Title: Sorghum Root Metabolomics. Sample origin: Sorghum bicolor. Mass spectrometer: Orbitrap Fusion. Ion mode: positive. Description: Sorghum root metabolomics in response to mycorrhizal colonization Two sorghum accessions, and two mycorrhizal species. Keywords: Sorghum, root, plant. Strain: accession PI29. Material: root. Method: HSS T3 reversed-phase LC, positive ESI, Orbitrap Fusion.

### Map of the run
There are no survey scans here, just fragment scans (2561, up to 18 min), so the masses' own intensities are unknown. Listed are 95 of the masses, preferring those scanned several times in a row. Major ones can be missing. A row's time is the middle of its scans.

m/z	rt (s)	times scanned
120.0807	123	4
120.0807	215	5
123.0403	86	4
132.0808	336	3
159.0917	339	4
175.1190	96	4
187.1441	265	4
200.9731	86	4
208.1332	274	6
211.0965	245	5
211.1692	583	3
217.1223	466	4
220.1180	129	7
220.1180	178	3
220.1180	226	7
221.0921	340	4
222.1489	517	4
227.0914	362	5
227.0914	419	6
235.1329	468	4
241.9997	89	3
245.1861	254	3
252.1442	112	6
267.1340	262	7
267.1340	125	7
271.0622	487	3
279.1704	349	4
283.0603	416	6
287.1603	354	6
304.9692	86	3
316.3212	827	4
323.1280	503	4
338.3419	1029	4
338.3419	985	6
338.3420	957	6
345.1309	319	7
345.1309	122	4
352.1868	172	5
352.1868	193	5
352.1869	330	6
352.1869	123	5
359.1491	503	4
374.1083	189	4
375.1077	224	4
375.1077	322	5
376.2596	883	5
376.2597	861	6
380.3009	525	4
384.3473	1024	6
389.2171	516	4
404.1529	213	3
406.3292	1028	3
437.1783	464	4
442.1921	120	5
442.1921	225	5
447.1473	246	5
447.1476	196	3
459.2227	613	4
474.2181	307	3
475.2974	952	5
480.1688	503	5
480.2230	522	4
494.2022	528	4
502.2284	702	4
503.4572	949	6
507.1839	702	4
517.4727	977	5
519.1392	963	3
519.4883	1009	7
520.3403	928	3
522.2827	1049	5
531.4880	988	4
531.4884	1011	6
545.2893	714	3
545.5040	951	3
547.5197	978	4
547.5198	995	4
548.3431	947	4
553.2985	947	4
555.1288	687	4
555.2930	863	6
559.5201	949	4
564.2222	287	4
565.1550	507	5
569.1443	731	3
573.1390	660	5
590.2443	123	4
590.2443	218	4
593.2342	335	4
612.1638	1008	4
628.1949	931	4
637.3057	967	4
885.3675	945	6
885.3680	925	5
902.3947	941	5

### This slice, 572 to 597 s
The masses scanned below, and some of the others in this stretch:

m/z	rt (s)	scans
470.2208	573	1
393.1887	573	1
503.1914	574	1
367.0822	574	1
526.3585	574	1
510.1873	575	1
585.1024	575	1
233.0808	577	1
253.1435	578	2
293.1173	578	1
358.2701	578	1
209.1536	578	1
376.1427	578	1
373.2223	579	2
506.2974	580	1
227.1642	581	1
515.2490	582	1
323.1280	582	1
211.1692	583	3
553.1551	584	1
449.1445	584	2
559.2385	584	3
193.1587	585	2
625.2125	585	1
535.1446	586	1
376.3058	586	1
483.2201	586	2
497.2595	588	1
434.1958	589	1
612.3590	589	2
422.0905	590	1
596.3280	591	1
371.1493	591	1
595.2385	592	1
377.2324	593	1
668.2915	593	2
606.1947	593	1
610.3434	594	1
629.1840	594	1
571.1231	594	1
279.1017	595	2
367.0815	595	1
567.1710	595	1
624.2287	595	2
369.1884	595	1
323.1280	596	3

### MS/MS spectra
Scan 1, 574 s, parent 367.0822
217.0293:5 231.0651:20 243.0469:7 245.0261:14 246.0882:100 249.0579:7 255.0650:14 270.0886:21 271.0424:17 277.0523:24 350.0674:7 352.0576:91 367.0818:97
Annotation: Ranked ion formulas (unconfirmed): C15H20NaO7S+, score 0.26. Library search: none.

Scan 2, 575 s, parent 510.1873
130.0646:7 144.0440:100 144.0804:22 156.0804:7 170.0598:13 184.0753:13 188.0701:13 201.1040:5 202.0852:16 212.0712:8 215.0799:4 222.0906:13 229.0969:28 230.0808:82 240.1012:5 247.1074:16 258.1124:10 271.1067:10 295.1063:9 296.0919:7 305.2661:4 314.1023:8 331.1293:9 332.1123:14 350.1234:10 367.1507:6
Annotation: By mass alone: 156.0804 C11H10N+, 144.0804 C10H10N+, 130.0646 C9H8N+. Formula: undetermined. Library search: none.

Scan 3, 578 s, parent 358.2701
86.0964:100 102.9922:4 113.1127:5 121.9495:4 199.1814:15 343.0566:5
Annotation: Ion formula probably C18H36N3O4+. (p = 0.89).
Chance of each structure for C18H35N3O4 [M+H]+:
Leu-leu-leu, CC(C)CC(N)C(=O)NC(CC(C)C)C(=O)NC(CC(C)C)C(=O)O 0.27
Leu-Ile-Ile, CCC(C)C(NC(=O)C(NC(=O)C(N)CC(C)C)C(C)CC)C(=O)O 0.08
Ile-Ile-Ile, CCC(C)C(N)C(=O)NC(C(=O)NC(C(=O)O)C(C)CC)C(C)CC 0.08
Leu-Leu-Ile, CCC(C)C(NC(=O)C(CC(C)C)NC(=O)C(N)CC(C)C)C(=O)O 0.06
Ile-Ile-Leu, CCC(C)C(N)C(=O)NC(C(=O)NC(CC(C)C)C(=O)O)C(C)CC 0.06
something else 0.45
Peak assignments:
86.0964 C5H12N+

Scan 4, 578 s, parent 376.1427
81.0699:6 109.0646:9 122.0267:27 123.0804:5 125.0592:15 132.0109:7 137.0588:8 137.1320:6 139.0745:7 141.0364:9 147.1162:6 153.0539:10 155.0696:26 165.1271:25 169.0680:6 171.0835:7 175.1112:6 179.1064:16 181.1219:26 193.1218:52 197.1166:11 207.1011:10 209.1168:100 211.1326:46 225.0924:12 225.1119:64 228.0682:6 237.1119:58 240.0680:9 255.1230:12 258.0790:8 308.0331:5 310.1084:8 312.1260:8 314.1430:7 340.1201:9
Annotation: Ranked ion formulas (unconfirmed): C16H26NO7S+, score 0.88. Under C16H26NO7S+: fragments: 340.1201 C16H22NO5S+, 312.1260 C15H22NO4S+, 258.0790 C11H16NO4S+, 240.0680 C11H14NO3S+, 237.1119 C13H17O4+, 228.0682 C10H14NO3S+, 225.1119 C12H17O4+, 211.1326 C12H19O3+, 209.1168 C12H17O3+, 207.1011 C12H15O3+, 197.1166 C11H17O3+, 193.1218 C12H17O2+, 181.1219 C11H17O2+, 179.1064 C11H15O2+, 175.1112 C12H15O+, 171.0835 C9H15OS+, 169.0680 C9H13OS+, 165.1271 C11H17O+, 155.0696 C8H11O3+, 153.0539 C8H9O3+, 147.1162 C11H15+, 141.0364 C7H9OS+, 139.0745 C8H11O2+, 137.1320 C10H17+, 137.0588 C8H9O2+, 125.0592 C7H9O2+, 123.0804 C8H11O+, 109.0646 C7H9O+, 81.0699 C6H9+. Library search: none.

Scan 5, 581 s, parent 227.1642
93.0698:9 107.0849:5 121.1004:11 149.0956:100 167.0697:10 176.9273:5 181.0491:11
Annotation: C13H23O3+; most likely C13H22O3 as [M+H]+. No structure assigned. (p = 0.89).
Peak assignments:
93.0698 C7H9+ loss of C6H14O3
107.0849 C8H11+ loss of C5H12O3
121.1004 C9H13+ loss of C4H10O3
149.0956 C10H13O+

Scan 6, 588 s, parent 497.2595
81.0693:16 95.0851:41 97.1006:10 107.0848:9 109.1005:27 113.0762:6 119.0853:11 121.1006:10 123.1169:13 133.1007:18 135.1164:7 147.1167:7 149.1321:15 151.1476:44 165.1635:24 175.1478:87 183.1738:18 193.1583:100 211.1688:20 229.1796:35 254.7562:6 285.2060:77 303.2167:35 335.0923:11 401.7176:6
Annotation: C22H41O12+; most likely C22H40O12 as [M+H]+. No structure assigned. (p = 0.86).
Peak assignments:
81.0693 C6H9+
95.0851 C7H11+
97.1006 C7H13+
107.0848 C8H11+
109.1005 C8H13+
119.0853 C9H11+
121.1006 C9H13+
123.1169 C9H15+
133.1007 C10H13+
135.1164 C10H15+
147.1167 C11H15+
149.1321 C11H17+
151.1476 C11H19+
165.1635 C12H21+
175.1478 C13H19+
183.1738 C12H23O+
193.1583 C13H21O+
211.1688 C13H23O2+
229.1796 C13H25O3+
285.2060 C16H29O4+

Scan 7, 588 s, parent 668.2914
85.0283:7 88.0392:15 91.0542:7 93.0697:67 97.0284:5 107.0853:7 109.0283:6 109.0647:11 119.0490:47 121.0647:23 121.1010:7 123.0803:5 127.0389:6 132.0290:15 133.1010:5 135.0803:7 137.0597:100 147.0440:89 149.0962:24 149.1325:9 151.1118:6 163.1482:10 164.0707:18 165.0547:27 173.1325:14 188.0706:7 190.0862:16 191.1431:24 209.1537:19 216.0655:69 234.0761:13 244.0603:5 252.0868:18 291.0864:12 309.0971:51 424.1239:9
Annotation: C32H46NO14+; most likely C32H45NO14 as [M+H]+. No structure assigned. (p = 0.81).
Peak assignments:
85.0283 C4H5O2+
88.0392 C3H6NO2+
91.0542 C7H7+
93.0697 C7H9+
97.0284 C5H5O2+
107.0853 C8H11+
109.0283 C6H5O2+
109.0647 C7H9O+
119.0490 C8H7O+
121.0647 C8H9O+
121.1010 C9H13+
123.0803 C8H11O+
127.0389 C6H7O3+
132.0290 C4H6NO4+
133.1010 C10H13+
135.0803 C9H11O+
137.0597 C8H9O2+
147.0440 C9H7O2+
149.0962 C10H13O+
149.1325 C11H17+
151.1118 C10H15O+
163.1482 C12H19+
164.0707 C9H10NO2+
165.0547 C9H9O3+
173.1325 C13H17+
188.0706 C11H10NO2+
190.0862 C11H12NO2+
191.1431 C13H19O+
209.1537 C13H21O2+
216.0655 C12H10NO3+
234.0761 C12H12NO4+
244.0603 C13H10NO4+

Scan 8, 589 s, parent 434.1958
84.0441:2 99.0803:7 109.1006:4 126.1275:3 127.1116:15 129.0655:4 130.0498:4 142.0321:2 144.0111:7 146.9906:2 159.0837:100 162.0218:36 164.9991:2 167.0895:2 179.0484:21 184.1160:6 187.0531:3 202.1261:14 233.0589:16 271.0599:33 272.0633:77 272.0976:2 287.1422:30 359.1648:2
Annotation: C18H32N3O7S+; most likely C18H31N3O7S as [M+H]+. No structure assigned. (p = 0.92). Likely class: Carboxylic acids and derivatives. This scan alone may not settle the call.
Chance of each structure for C18H31N3O7S [M+H]+:
CCCCCC(=O)CCSCC(NC(=O)CCC(N)C(=O)O)C(=O)NCC(=O)O (in silico) 0.19
something else 0.81
Peak assignments:
99.0803 C6H11O+
109.1006 C8H13+
127.1116 C8H15O+
129.0655 C5H9N2O2+
144.0111 C5H6NO2S+
159.0837 C8H15OS+
162.0218 C5H8NO3S+
202.1261 C10H20NOS+
272.0633 C10H12N2O7+•
287.1422 C13H23N2O3S+ loss of C5H9NO4

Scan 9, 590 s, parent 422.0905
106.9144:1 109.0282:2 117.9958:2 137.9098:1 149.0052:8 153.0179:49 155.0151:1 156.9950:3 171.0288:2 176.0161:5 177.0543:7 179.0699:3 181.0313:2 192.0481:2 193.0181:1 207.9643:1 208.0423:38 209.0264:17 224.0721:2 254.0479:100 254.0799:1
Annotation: Ion formula probably C19H20NO8S+. (p = 0.53).
Peak assignments:
149.0052 C8H5OS+
153.0179 C7H5O4+
176.0161 C9H6NOS+
177.0543 C10H9O3+
208.0423 C10H10NO2S+
209.0264 C10H9O3S+
254.0479 C11H12NO4S+ loss of C8H8O4

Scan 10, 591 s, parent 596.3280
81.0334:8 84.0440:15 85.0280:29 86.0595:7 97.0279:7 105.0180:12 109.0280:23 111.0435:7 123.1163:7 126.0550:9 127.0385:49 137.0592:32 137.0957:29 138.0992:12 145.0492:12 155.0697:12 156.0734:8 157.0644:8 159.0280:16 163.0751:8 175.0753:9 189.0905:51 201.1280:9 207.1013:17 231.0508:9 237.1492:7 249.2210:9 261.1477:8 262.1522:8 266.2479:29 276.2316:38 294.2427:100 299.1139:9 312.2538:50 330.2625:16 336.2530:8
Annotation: C27H50NO13+; most likely C27H49NO13 as [M+H]+. No structure assigned. (p = 0.71).
Peak assignments:
81.0334 C5H5O+
84.0440 C4H6NO+
85.0280 C4H5O2+
86.0595 C4H8NO+
97.0279 C5H5O2+
105.0180 C3H5O4+
109.0280 C6H5O2+
111.0435 C6H7O2+
123.1163 C9H15+
126.0550 C6H8NO2+
127.0385 C6H7O3+
137.0592 C8H9O2+
137.0957 C9H13O+
145.0492 C6H9O4+
155.0697 C8H11O3+
157.0644 C11H9O+
159.0280 C6H7O5+
163.0751 C10H11O2+
175.0753 C11H11O2+
189.0905 C12H13O2+
207.1013 C12H15O3+
249.2210 C17H29O+
261.1477 C16H21O3+
266.2479 C17H32NO+
276.2316 C18H30NO+
294.2427 C18H32NO2+
330.2625 C18H36NO4+
336.2530 C20H34NO3+

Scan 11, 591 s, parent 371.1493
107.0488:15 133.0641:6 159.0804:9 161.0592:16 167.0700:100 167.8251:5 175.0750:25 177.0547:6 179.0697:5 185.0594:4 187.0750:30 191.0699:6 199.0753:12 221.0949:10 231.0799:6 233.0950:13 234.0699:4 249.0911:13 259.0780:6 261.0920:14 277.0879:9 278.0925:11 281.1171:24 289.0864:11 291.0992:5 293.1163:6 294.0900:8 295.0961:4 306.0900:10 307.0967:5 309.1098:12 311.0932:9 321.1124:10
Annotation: Ion formula probably C21H23O6+. (p = 0.88).
Chance of each structure for C21H24O7 [M+H-H2O]+:
Simulanol, COc1cc(C2Oc3c(OC)cc(C=CCO)cc3C2CO)cc(OC)c1O 0.20
something else 0.80
Peak assignments:
107.0488 C7H7O+
133.0641 C9H9O+
159.0804 C11H11O+
161.0592 C10H9O2+
167.0700 C9H11O3+
175.0750 C11H11O2+ loss of C10H12O4
177.0547 C10H9O3+ loss of C11H14O3
179.0697 C10H11O3+ loss of C11H12O3
185.0594 C12H9O2+ loss of C9H14O4
187.0750 C12H11O2+ loss of C9H12O4
191.0699 C11H11O3+ loss of C10H12O3
199.0753 C13H11O2+ loss of C8H12O4
221.0949 C16H13O+ loss of C5H10O5
233.0950 C17H13O+ loss of C4H10O5
249.0911 C17H13O2+ loss of C4H10O4
278.0925 C18H14O3+•
281.1171 C18H17O3+ loss of C3H6O3
293.1163 C19H17O3+ loss of C2H6O3
295.0961 C18H15O4+ loss of C3H8O2

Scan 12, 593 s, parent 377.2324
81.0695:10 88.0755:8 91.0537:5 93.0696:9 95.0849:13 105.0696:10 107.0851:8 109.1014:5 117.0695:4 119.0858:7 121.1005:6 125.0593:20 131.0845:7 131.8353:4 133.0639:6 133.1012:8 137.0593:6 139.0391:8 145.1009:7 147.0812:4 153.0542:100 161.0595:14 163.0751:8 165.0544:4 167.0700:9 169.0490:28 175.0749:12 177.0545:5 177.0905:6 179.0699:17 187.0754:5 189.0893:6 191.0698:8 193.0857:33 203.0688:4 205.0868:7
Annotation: C22H33O5+; most likely C22H32O5 as [M+H]+. No structure assigned. (p = 0.79).
Peak assignments:
81.0695 C6H9+
91.0537 C7H7+
93.0696 C7H9+
95.0849 C7H11+
105.0696 C8H9+
107.0851 C8H11+
109.1014 C8H13+
117.0695 C9H9+
119.0858 C9H11+
121.1005 C9H13+
125.0593 C7H9O2+
131.0845 C10H11+
133.0639 C9H9O+
133.1012 C10H13+
137.0593 C8H9O2+
139.0391 C7H7O3+
145.1009 C11H13+
153.0542 C8H9O3+
161.0595 C10H9O2+
163.0751 C10H11O2+
165.0544 C9H9O3+
167.0700 C9H11O3+
169.0490 C8H9O4+
175.0749 C11H11O2+
177.0545 C10H9O3+
177.0905 C11H13O2+
179.0699 C10H11O3+ loss of C12H22O2
187.0754 C12H11O2+ loss of C10H22O3
191.0698 C11H11O3+ loss of C11H22O2
193.0857 C11H13O3+ loss of C11H20O2

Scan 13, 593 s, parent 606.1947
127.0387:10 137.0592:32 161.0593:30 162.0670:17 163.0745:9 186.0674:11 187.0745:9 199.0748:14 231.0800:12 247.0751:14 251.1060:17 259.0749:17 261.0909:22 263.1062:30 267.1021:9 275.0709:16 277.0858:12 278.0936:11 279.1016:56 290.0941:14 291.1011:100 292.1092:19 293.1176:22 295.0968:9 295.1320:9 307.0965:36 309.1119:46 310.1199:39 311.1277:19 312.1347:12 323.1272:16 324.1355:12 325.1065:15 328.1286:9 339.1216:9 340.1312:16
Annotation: By mass alone: 137.0592 C8H9O2+, 127.0387 C6H7O3+. Formula: undetermined. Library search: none.

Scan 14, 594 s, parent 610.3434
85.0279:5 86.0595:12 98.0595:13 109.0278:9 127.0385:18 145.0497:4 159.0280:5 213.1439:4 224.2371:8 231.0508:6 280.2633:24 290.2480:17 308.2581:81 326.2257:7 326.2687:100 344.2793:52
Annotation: Ion formula probably C28H52NO13+. (p = 0.75).
Peak assignments:
85.0279 C4H5O2+
86.0595 C4H8NO+
98.0595 C5H8NO+
109.0278 C6H5O2+
127.0385 C6H7O3+
145.0497 C6H9O4+
159.0280 C6H7O5+
224.2371 C15H30N+
280.2633 C18H34NO+
308.2581 C19H34NO2+
326.2687 C19H36NO3+
344.2793 C19H38NO4+

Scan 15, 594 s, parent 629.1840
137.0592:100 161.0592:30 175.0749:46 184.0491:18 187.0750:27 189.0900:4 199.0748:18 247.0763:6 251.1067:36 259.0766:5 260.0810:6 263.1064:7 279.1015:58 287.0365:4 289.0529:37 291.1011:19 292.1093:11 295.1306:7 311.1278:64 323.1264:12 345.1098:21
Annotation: C29H34NaO14+; most likely C29H34O14 as [M+Na]+. No structure assigned. (p = 0.89). Likely class: 2-arylbenzofuran flavonoids.
Chance of each structure for C29H34O14 [M+Na]+:
COc1cc(C2Oc3c(OC)cc(C=CCOC4OC(COC(=O)CC(=O)O)C(O)C(O)C4O)cc3C2CO)ccc1O (in silico) 0.14
something else 0.86
Peak assignments:
137.0592 C8H9O2+
161.0592 C10H9O2+
175.0749 C11H11O2+
184.0491 C10H9NaO2+•
187.0750 C12H11O2+
189.0900 C12H13O2+
199.0748 C13H11O2+
251.1067 C17H15O2+
263.1064 C18H15O2+
279.1015 C18H15O3+
289.0529 C9H14NaO9+
291.1011 C19H15O3+
292.1093 C19H16O3+•
323.1264 C20H19O4+

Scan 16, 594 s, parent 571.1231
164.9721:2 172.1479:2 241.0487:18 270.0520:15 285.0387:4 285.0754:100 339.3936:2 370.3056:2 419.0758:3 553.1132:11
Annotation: C31H23O11+; most likely C31H22O11 as [M+H]+. No structure assigned. (p = 0.71).
Peak assignments:
241.0487 C14H9O4+
270.0520 C15H10O5+•
285.0387 C15H9O6+
285.0754 C16H13O5+

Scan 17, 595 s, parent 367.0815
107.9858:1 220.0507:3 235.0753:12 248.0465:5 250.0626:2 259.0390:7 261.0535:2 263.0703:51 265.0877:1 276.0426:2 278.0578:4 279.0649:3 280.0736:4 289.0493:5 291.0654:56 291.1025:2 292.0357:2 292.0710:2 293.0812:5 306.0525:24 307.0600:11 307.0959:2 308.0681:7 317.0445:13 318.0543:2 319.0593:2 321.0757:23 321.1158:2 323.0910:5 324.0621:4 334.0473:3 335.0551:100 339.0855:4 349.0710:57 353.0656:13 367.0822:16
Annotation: C20H15O7+; most likely C20H14O7 as [M+H]+. No structure assigned.

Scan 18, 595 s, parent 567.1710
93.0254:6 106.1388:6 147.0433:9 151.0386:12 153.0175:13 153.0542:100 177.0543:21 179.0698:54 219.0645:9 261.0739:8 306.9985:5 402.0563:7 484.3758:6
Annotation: Ion formula probably C26H31O14+. (p = 0.81).
Peak assignments:
147.0433 C9H7O2+
151.0386 C8H7O3+
153.0175 C7H5O4+
153.0542 C8H9O3+
177.0543 C10H9O3+
179.0698 C10H11O3+
219.0645 C12H11O4+
261.0739 C14H13O5+

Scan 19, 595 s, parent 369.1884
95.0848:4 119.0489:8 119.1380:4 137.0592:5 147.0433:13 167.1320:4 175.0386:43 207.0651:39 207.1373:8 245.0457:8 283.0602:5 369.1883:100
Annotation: By mass alone: 137.0592 C8H9O2+, 95.0848 C7H11+. Formula: undetermined. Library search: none.

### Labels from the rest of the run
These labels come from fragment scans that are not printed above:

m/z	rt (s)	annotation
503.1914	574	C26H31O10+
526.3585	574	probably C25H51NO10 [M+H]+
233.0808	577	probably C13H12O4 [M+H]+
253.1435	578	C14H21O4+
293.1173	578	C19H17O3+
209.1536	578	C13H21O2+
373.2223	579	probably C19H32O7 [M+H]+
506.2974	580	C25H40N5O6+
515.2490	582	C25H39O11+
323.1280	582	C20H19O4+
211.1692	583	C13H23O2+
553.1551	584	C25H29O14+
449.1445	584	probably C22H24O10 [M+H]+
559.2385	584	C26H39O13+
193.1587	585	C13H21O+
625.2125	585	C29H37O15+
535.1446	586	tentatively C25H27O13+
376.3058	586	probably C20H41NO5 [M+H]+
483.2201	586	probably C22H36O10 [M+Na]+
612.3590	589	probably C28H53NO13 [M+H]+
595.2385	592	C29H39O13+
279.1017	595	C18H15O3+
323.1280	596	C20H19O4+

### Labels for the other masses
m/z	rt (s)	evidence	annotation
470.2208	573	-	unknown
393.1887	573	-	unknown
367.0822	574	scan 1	unknown
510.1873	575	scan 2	unknown
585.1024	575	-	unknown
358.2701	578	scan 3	tentatively C18H36N3O4+
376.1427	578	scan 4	unknown
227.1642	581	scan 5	probably C13H22O3 [M+H]+
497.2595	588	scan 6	probably C22H40O12 [M+H]+
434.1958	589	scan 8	probably C18H31N3O7S [M+H]+
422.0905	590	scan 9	tentatively C19H20NO8S+
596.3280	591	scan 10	probably C27H49NO13 [M+H]+
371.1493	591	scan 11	tentatively C21H23O6+
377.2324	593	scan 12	probably C22H32O5 [M+H]+
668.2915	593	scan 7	probably C32H45NO14 [M+H]+
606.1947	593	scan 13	unknown
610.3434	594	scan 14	tentatively C28H52NO13+
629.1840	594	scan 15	probably C29H34O14 [M+Na]+
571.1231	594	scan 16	probably C31H22O11 [M+H]+
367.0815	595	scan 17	probably C20H14O7 [M+H]+
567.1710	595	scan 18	tentatively C26H31O14+
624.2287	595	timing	probably [M+NH4]+ of the molecule that gives 629.1840 (C29H34O14)
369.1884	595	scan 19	unknown

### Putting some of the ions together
- At 594 s, 2 masses probably come from one molecule, C29H34O14: 629.1840 [M+Na]+ and 624.2287 [M+NH4]+.